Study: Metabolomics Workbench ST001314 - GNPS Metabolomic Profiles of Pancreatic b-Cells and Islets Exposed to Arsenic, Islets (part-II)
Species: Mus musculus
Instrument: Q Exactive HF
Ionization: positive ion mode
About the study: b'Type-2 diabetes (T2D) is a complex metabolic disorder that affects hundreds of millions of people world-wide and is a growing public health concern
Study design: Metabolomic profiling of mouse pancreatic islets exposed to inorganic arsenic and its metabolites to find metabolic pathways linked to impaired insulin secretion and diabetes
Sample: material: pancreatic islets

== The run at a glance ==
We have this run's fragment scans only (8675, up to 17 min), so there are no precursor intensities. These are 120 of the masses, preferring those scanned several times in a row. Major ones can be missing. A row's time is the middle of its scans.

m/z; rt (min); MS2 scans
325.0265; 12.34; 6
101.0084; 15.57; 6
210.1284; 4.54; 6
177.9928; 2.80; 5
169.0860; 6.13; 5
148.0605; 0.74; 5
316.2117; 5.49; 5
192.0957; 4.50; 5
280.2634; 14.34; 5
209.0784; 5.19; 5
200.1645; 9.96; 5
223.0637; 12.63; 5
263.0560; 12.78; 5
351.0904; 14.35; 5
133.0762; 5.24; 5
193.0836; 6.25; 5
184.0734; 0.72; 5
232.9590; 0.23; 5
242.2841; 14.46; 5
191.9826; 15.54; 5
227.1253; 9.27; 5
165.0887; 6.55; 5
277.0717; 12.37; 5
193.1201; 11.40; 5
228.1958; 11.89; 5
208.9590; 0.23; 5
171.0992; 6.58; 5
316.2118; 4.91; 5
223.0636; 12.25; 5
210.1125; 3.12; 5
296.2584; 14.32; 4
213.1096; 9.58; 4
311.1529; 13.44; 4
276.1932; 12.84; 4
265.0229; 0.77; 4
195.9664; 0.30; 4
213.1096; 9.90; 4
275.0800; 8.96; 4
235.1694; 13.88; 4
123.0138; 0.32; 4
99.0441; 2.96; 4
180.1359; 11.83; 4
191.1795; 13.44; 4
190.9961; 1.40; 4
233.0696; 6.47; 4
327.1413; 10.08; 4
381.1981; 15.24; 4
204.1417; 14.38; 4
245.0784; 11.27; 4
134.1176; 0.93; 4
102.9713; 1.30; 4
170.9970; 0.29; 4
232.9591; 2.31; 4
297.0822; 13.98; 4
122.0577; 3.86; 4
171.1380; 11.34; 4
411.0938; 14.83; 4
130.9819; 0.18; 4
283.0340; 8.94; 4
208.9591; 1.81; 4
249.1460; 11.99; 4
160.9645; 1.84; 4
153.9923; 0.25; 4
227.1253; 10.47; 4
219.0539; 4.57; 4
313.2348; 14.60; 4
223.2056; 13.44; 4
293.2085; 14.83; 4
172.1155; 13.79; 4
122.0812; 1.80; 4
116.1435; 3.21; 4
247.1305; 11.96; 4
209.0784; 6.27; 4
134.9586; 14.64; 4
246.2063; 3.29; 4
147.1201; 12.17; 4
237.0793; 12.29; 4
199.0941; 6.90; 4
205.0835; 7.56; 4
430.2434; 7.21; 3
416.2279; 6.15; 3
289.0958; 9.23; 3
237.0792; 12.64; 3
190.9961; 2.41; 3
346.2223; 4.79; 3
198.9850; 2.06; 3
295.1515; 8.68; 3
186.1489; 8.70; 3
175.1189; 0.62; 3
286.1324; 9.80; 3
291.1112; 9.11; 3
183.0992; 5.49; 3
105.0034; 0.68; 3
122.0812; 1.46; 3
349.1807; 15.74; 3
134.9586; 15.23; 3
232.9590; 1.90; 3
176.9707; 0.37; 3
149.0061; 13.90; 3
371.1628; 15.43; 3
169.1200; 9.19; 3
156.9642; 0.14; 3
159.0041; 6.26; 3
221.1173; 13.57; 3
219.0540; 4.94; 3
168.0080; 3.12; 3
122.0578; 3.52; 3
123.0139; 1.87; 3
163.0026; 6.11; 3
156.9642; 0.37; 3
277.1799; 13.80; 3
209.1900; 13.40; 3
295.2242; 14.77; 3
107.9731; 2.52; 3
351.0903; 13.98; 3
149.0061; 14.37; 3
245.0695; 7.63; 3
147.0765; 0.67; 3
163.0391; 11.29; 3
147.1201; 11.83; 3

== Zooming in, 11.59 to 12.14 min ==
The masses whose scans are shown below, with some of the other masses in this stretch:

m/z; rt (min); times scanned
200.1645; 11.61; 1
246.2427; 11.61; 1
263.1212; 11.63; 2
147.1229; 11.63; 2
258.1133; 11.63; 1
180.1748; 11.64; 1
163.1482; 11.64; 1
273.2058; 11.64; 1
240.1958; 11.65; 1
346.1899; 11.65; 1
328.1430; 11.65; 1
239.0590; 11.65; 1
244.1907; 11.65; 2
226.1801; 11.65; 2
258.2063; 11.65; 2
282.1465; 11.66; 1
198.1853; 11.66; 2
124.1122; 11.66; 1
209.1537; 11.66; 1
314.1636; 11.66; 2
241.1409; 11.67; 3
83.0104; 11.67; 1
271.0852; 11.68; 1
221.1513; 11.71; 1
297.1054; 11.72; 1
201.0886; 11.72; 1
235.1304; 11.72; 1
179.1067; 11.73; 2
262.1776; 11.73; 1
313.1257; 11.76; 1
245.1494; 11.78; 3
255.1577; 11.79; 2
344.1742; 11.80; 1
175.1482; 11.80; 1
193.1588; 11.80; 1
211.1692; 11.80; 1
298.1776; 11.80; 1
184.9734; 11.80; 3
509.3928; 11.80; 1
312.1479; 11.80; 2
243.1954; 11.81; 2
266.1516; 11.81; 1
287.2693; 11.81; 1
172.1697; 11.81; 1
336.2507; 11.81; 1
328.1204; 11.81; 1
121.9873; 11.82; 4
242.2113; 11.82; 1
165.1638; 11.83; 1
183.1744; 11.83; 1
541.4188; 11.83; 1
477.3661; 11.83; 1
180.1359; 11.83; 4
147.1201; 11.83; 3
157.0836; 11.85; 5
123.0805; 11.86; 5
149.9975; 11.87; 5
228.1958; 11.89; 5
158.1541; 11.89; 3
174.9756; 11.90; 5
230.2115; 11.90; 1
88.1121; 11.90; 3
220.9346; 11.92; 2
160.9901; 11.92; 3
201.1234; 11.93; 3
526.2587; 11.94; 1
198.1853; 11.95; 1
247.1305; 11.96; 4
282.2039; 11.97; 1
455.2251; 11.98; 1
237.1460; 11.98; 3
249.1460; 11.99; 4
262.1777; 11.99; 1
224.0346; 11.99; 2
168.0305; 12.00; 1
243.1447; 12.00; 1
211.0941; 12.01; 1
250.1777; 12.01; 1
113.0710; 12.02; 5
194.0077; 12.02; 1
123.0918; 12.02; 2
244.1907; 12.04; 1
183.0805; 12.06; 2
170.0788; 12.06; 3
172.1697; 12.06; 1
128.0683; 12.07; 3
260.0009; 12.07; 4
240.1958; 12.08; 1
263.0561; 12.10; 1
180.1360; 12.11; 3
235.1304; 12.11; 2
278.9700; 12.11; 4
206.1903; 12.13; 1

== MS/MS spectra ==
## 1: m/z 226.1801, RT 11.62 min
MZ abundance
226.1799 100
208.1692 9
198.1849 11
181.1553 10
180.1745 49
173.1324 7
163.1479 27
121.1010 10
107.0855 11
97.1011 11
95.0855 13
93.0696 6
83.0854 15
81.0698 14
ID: Composition C13H24NO2+; not identified further. Possibly formed in the source. Estimated probability 1.00.
Annotated peaks: 226.1799 = C13H24NO2+ precursor; 208.1692 = C13H22NO+ (loss of H2O); 198.1849 = C12H24NO+ (loss of CO); 180.1745 = C12H22N+ (loss of CH2O2); 173.1324 = C13H17+ (loss of 2 H2O + NH3); 163.1479 = C12H19+ (loss of CH5NO2); 121.1010 = C9H13+; 107.0855 = C8H11+; 97.1011 = C7H13+; 95.0855 = C7H11+; 93.0696 = C7H9+; 83.0854 = C6H11+; 81.0698 = C6H9+

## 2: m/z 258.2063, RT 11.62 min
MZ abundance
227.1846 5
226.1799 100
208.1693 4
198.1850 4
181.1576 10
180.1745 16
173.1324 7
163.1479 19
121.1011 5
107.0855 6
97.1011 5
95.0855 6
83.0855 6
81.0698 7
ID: C14H28NO3+; most likely C14H27NO3 as [M+H]+. No structure assigned. Estimated probability 0.99. Likely class: Fatty Acyls.
Annotated peaks: 226.1799 = C13H24NO2+ (loss of CH4O); 198.1850 = C12H24NO+ (loss of C2H4O2); 181.1576 = C12H21O+ (loss of C2H7NO2); 180.1745 = C12H22N+ (loss of C2H6O3); 173.1324 = C13H17+; 163.1479 = C12H19+; 121.1011 = C9H13+; 107.0855 = C8H11+; 97.1011 = C7H13+; 95.0855 = C7H11+; 83.0855 = C6H11+; 81.0698 = C6H9+
Structure candidates for C14H27NO3 [M+H]+, most likely first: COC(=O)CCCCCCCCCCCC(N)=O (in silico), p=9%; 14-amino-14-oxotetradecanoic acid, NC(=O)CCCCCCCCCCCCC(=O)O (in silico), p=3%; other, p=88%

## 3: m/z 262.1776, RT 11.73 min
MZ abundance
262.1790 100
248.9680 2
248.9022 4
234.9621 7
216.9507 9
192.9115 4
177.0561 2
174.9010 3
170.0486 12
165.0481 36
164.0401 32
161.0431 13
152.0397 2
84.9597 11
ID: Composition C14H25NNaO2+; not identified further. Another ion of the same compound would help confirm this.

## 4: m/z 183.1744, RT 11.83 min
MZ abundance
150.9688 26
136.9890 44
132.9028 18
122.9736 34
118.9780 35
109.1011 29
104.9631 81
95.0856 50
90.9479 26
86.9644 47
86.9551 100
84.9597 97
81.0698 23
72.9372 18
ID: Tentative composition C12H23O+. Some main peaks are unassigned, so the spectrum may be mixed.

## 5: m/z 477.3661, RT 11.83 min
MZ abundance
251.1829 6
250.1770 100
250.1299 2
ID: Tentative composition C26H50N2NaO4+. Estimated probability 0.52.
Annotated peaks: 250.1770 = C13H25NNaO2+

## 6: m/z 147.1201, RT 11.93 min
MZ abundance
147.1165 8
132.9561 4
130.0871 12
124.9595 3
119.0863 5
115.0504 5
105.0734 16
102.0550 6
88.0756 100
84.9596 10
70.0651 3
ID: Tentative composition C8H19S+. Some main peaks are unassigned, so the spectrum may be mixed.

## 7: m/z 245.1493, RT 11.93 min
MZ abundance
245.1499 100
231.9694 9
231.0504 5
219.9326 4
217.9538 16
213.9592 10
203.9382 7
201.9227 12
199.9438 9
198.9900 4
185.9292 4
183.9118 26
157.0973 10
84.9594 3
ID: Formula: undetermined. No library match.

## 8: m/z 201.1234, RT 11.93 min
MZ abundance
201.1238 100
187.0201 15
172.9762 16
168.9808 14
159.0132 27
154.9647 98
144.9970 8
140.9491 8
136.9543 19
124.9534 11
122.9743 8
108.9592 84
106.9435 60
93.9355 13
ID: Reads as inorganic or metal-containing ion. Estimated probability 0.80.

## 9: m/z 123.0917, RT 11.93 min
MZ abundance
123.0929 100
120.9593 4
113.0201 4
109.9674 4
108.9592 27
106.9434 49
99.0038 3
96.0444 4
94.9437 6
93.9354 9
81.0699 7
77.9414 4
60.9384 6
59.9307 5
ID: Tentative composition C7H11N2+. The call may need more than this one scan.

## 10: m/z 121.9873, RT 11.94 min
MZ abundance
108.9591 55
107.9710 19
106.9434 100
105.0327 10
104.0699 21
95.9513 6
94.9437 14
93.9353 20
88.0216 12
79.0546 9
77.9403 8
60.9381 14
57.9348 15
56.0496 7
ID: Reads as inorganic or metal-containing ion. Estimated probability 0.80.

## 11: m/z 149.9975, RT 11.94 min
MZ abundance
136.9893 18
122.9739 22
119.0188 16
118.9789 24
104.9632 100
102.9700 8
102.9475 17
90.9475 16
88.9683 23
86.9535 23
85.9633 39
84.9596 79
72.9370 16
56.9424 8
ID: Reads as inorganic or metal-containing ion. Estimated probability 0.80.

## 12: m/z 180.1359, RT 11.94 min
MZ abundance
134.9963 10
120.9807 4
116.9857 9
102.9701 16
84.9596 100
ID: Composition C9H19NNaO+; not identified further. Another ion of the same compound would help confirm this. Some main peaks are unassigned, so the spectrum may be mixed.

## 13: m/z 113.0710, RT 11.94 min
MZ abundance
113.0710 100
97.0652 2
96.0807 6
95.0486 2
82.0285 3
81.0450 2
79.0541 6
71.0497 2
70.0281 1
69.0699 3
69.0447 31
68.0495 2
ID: [M+H]+ of C5H8N2O; best candidate, uncertain: OCCn1ccnc1. Estimated probability 0.59.
Annotated peaks: 113.0710 = C5H9N2O+ precursor; 82.0285 = C4H4NO+ (loss of CH5N); 81.0450 = C4H5N2+ (loss of CH4O); 70.0281 = C3H4NO+ (loss of C2H5N); 69.0447 = C3H5N2+ (loss of C2H4O); 68.0495 = C4H6N+ (loss of CH3NO)
Structure candidates for C5H8N2O [M+H]+, most likely first: OCCn1ccnc1, p=59%; other, p=41%

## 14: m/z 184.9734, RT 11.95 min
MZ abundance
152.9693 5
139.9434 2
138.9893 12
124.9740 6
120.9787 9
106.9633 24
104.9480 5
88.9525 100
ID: Reads as inorganic or metal-containing ion. Estimated probability 0.80.

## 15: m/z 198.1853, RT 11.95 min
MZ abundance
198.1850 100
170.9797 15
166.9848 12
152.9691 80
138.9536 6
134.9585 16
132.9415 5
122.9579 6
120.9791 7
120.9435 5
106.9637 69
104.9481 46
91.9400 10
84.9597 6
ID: Reads as inorganic or metal-containing ion. Estimated probability 0.80.

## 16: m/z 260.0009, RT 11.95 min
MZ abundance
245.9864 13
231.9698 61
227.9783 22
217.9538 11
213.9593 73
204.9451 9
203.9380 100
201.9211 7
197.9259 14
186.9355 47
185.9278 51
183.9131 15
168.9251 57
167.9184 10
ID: Reads as inorganic or metal-containing ion. Estimated probability 0.80.

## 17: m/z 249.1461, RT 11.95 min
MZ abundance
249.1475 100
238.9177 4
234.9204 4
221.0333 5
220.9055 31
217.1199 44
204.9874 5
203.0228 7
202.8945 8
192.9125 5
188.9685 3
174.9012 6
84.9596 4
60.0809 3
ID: Losses from the precursor: CH4O to 217.1199. Formula: undetermined. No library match.

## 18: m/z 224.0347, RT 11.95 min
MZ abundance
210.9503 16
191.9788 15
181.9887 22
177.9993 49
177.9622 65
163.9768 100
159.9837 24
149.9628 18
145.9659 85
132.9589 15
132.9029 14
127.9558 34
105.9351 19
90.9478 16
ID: Reads as inorganic or metal-containing ion. Estimated probability 0.80.

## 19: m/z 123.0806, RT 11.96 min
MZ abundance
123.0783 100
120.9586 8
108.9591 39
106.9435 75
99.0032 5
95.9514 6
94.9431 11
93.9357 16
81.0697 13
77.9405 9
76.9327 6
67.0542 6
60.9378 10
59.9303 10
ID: Losses from the precursor: C2H2O to 81.0697. Formula: undetermined. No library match.

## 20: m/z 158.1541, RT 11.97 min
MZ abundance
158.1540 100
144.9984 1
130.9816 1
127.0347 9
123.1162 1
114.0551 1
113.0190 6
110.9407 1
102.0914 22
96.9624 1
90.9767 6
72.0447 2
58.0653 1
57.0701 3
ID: Tentative composition C9H20NO+. Estimated probability 0.67.
Annotated peaks: 158.1540 = C9H20NO+ precursor; 102.0914 = C5H12NO+ (loss of C4H8); 72.0447 = C3H6NO+ (loss of C6H14); 58.0653 = C3H8N+; 57.0701 = C4H9+

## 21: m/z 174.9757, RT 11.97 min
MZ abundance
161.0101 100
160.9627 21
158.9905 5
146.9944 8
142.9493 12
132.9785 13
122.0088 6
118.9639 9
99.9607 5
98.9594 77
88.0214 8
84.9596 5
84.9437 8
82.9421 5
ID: Reads as inorganic or metal-containing ion. Estimated probability 0.80.

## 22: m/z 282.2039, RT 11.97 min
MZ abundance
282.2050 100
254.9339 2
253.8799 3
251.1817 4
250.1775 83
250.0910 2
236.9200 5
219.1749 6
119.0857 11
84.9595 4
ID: Losses from the precursor: CH4O to 250.1775. Formula: undetermined. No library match.

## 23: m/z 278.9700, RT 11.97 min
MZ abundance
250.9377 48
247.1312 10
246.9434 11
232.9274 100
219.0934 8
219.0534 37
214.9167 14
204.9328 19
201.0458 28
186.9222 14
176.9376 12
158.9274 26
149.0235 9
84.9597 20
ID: Reads as inorganic or metal-containing ion. Estimated probability 0.80.

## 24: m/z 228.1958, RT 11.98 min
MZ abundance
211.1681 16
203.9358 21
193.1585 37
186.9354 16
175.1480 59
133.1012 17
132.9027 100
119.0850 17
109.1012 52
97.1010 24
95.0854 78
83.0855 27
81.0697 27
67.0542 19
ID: Composition C13H26NO2+; not identified further. Estimated probability 0.99.
Annotated peaks: 211.1681 = C13H23O2+ (loss of NH3); 193.1585 = C13H21O+ (loss of H2O + NH3); 175.1480 = C13H19+ (loss of 2 H2O + NH3); 133.1012 = C10H13+; 119.0850 = C9H11+; 109.1012 = C8H13+; 97.1010 = C7H13+; 95.0854 = C7H11+; 83.0855 = C6H11+; 81.0697 = C6H9+; 67.0542 = C5H7+

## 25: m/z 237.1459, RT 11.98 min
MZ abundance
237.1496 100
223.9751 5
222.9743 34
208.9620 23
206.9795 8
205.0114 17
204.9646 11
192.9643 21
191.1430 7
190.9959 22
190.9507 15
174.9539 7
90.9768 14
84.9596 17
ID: Reads as siloxane background ion. A better scan would help confirm this. Estimated probability 0.93.

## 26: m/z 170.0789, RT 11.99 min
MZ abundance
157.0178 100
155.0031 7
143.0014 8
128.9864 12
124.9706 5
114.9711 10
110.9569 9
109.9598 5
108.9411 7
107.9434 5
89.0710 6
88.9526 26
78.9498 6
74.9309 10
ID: Composition C6H13NNaO3+; not identified further. Another ion of the same compound would help confirm this. Some main peaks are unassigned, so the spectrum may be mixed.

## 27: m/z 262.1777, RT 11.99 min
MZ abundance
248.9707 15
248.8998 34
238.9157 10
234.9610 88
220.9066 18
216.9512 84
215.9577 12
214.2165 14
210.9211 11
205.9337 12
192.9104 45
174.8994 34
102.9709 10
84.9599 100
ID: Reads as inorganic or metal-containing ion. Estimated probability 0.80.

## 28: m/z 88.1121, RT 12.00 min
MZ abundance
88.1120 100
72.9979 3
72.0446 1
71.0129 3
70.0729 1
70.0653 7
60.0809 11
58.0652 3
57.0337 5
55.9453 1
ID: C5H14N+; most likely C5H13N as [M+H]+. No structure assigned.

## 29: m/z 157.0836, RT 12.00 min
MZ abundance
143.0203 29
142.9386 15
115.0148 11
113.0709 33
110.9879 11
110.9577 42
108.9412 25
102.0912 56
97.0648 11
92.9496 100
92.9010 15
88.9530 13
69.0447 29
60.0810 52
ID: Tentative composition C6H14NaO3+. The call may need more than this one scan.

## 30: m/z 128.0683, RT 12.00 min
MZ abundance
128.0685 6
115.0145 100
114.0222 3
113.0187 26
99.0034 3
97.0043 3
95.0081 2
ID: Composition C4H11NNaO2+; not identified further. Another ion of the same compound would help confirm this. Some main peaks are unassigned, so the spectrum may be mixed.

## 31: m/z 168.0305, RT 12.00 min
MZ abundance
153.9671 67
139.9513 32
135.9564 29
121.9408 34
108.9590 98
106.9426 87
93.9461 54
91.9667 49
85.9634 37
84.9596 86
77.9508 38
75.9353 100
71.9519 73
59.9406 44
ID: Reads as inorganic or metal-containing ion. Estimated probability 0.80.

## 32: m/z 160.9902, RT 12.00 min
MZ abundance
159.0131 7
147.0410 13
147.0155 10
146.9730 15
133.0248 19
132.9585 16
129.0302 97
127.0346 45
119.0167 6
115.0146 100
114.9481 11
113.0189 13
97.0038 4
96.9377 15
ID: Probably not a sample metabolite as such: magnesium adduct ion, MgC7H5OS+. Estimated probability 0.63.

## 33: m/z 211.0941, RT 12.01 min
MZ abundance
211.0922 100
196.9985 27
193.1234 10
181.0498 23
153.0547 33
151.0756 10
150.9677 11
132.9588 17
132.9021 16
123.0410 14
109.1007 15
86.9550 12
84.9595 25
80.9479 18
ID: Formula: undetermined. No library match.

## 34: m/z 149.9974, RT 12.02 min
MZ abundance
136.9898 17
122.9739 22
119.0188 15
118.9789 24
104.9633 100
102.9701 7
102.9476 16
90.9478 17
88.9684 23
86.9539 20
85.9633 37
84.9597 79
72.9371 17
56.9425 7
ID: Reads as inorganic or metal-containing ion. Estimated probability 0.80.

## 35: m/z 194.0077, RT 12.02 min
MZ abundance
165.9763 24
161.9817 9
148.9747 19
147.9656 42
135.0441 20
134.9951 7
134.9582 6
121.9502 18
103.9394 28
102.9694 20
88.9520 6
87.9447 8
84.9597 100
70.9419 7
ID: Reads as inorganic or metal-containing ion. Estimated probability 0.80.

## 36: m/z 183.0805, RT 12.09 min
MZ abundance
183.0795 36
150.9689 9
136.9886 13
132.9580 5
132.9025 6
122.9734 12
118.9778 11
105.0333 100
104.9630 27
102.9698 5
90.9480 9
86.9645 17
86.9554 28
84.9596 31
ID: [M+H]+ of C13H10O; best candidate, uncertain: Benzophenone, O=C(c1ccccc1)c1ccccc1. Some main peaks are unassigned, so the spectrum may be mixed.

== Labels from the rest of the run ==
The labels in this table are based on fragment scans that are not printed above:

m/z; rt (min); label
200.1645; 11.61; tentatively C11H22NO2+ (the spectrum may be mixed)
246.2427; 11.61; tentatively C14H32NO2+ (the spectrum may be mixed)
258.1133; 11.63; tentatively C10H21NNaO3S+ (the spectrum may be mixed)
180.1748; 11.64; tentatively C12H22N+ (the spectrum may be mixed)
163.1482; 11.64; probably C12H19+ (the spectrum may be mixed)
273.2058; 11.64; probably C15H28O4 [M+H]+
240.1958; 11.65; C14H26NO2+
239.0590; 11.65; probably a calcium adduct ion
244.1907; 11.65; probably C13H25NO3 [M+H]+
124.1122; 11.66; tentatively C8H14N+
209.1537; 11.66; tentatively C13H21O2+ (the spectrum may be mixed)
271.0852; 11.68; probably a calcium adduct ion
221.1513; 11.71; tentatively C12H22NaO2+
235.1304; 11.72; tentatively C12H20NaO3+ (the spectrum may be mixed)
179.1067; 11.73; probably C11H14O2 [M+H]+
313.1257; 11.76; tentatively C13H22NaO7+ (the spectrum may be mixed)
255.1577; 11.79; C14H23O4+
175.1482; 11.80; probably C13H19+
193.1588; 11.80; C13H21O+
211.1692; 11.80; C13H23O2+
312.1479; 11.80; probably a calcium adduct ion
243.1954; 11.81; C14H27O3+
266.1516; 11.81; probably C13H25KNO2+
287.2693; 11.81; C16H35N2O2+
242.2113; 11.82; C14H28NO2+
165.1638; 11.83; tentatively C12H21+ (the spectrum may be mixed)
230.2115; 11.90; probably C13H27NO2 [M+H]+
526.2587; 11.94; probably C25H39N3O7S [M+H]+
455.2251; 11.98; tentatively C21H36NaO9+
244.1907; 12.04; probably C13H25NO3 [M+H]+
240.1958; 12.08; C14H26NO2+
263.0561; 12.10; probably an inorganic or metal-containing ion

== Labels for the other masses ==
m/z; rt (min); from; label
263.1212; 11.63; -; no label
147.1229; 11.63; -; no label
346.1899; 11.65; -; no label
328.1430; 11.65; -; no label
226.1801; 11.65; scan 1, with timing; probably [M+H-H2O]+ of the molecule that gives 244.1907 (C13H25NO3)
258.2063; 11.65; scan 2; probably C14H27NO3 [M+H]+
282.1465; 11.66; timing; probably [M+K]+ of the molecule that gives 244.1907 (C13H25NO3)
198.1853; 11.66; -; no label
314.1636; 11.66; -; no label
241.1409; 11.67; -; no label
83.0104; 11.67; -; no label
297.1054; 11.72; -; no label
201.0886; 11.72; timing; probably [M+Na]+ of the molecule that gives 179.1067 (C11H14O2)
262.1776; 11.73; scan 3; probably C14H25NNaO2+
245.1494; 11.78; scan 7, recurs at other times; no label (perhaps background, or a peak's tail)
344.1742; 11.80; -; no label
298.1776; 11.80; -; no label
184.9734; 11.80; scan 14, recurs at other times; probably an inorganic or metal-containing ion (perhaps background, or a peak's tail)
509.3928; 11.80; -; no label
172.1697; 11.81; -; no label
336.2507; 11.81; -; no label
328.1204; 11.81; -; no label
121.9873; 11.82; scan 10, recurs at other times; probably an inorganic or metal-containing ion (perhaps background, or a peak's tail)
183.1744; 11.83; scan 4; tentatively C12H23O+ (the spectrum may be mixed)
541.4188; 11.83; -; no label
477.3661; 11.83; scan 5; tentatively C26H50N2NaO4+
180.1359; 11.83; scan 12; probably C9H19NNaO+ (the spectrum may be mixed)
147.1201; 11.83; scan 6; tentatively C8H19S+ (the spectrum may be mixed)
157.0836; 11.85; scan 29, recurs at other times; tentatively C6H14NaO3+ (perhaps background, or a peak's tail)
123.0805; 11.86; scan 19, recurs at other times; no label (perhaps background, or a peak's tail)
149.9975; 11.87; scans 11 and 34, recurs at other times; probably an inorganic or metal-containing ion (perhaps background, or a peak's tail)
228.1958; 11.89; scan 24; C13H26NO2+
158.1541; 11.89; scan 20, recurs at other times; tentatively C9H20NO+ (perhaps background, or a peak's tail)
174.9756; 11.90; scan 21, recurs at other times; probably an inorganic or metal-containing ion (perhaps background, or a peak's tail)
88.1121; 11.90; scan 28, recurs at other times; probably C5H13N [M+H]+ (perhaps background, or a peak's tail)
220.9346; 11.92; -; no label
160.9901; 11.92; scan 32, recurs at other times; probably a magnesium adduct ion (perhaps background, or a peak's tail)
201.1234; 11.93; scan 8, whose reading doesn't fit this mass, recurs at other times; no label (perhaps background, or a peak's tail)
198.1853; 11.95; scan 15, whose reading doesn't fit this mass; no label
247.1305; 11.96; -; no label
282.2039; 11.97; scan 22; no label
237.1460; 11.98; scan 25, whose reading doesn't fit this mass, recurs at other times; no label (perhaps background, or a peak's tail)
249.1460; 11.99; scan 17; no label
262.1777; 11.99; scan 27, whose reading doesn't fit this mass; no label
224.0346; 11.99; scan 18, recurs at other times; probably an inorganic or metal-containing ion (perhaps background, or a peak's tail)
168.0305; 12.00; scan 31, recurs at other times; probably an inorganic or metal-containing ion (perhaps background, or a peak's tail)
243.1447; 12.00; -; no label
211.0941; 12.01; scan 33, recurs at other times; no label (perhaps background, or a peak's tail)
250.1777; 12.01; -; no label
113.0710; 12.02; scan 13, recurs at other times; tentatively OCCn1ccnc1, C5H8N2O [M+H]+ (perhaps background, or a peak's tail)
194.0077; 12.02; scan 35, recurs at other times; probably an inorganic or metal-containing ion (perhaps background, or a peak's tail)
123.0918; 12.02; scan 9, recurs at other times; tentatively C7H11N2+ (perhaps background, or a peak's tail)
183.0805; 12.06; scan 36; tentatively Benzophenone, C13H10O [M+H]+ (the spectrum may be mixed), usually a lab contaminant
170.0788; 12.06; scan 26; probably C6H13NNaO3+ (the spectrum may be mixed)
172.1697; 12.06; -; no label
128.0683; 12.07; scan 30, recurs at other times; probably C4H11NNaO2+ (the spectrum may be mixed) (perhaps background, or a peak's tail)
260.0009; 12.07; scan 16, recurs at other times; probably an inorganic or metal-containing ion (perhaps background, or a peak's tail)
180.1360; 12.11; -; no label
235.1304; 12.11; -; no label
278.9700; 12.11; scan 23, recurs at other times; probably an inorganic or metal-containing ion (perhaps background, or a peak's tail)
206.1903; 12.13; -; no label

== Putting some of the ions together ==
- At 11.65 min, 3 masses probably come from one molecule, C13H25NO3: 244.1907 [M+H]+, 282.1465 [M+K]+ and 226.1801 [M+H-H2O]+.
- At 11.73 min, 2 masses probably come from one molecule, C11H14O2: 179.1067 [M+H]+ and 201.0886 [M+Na]+.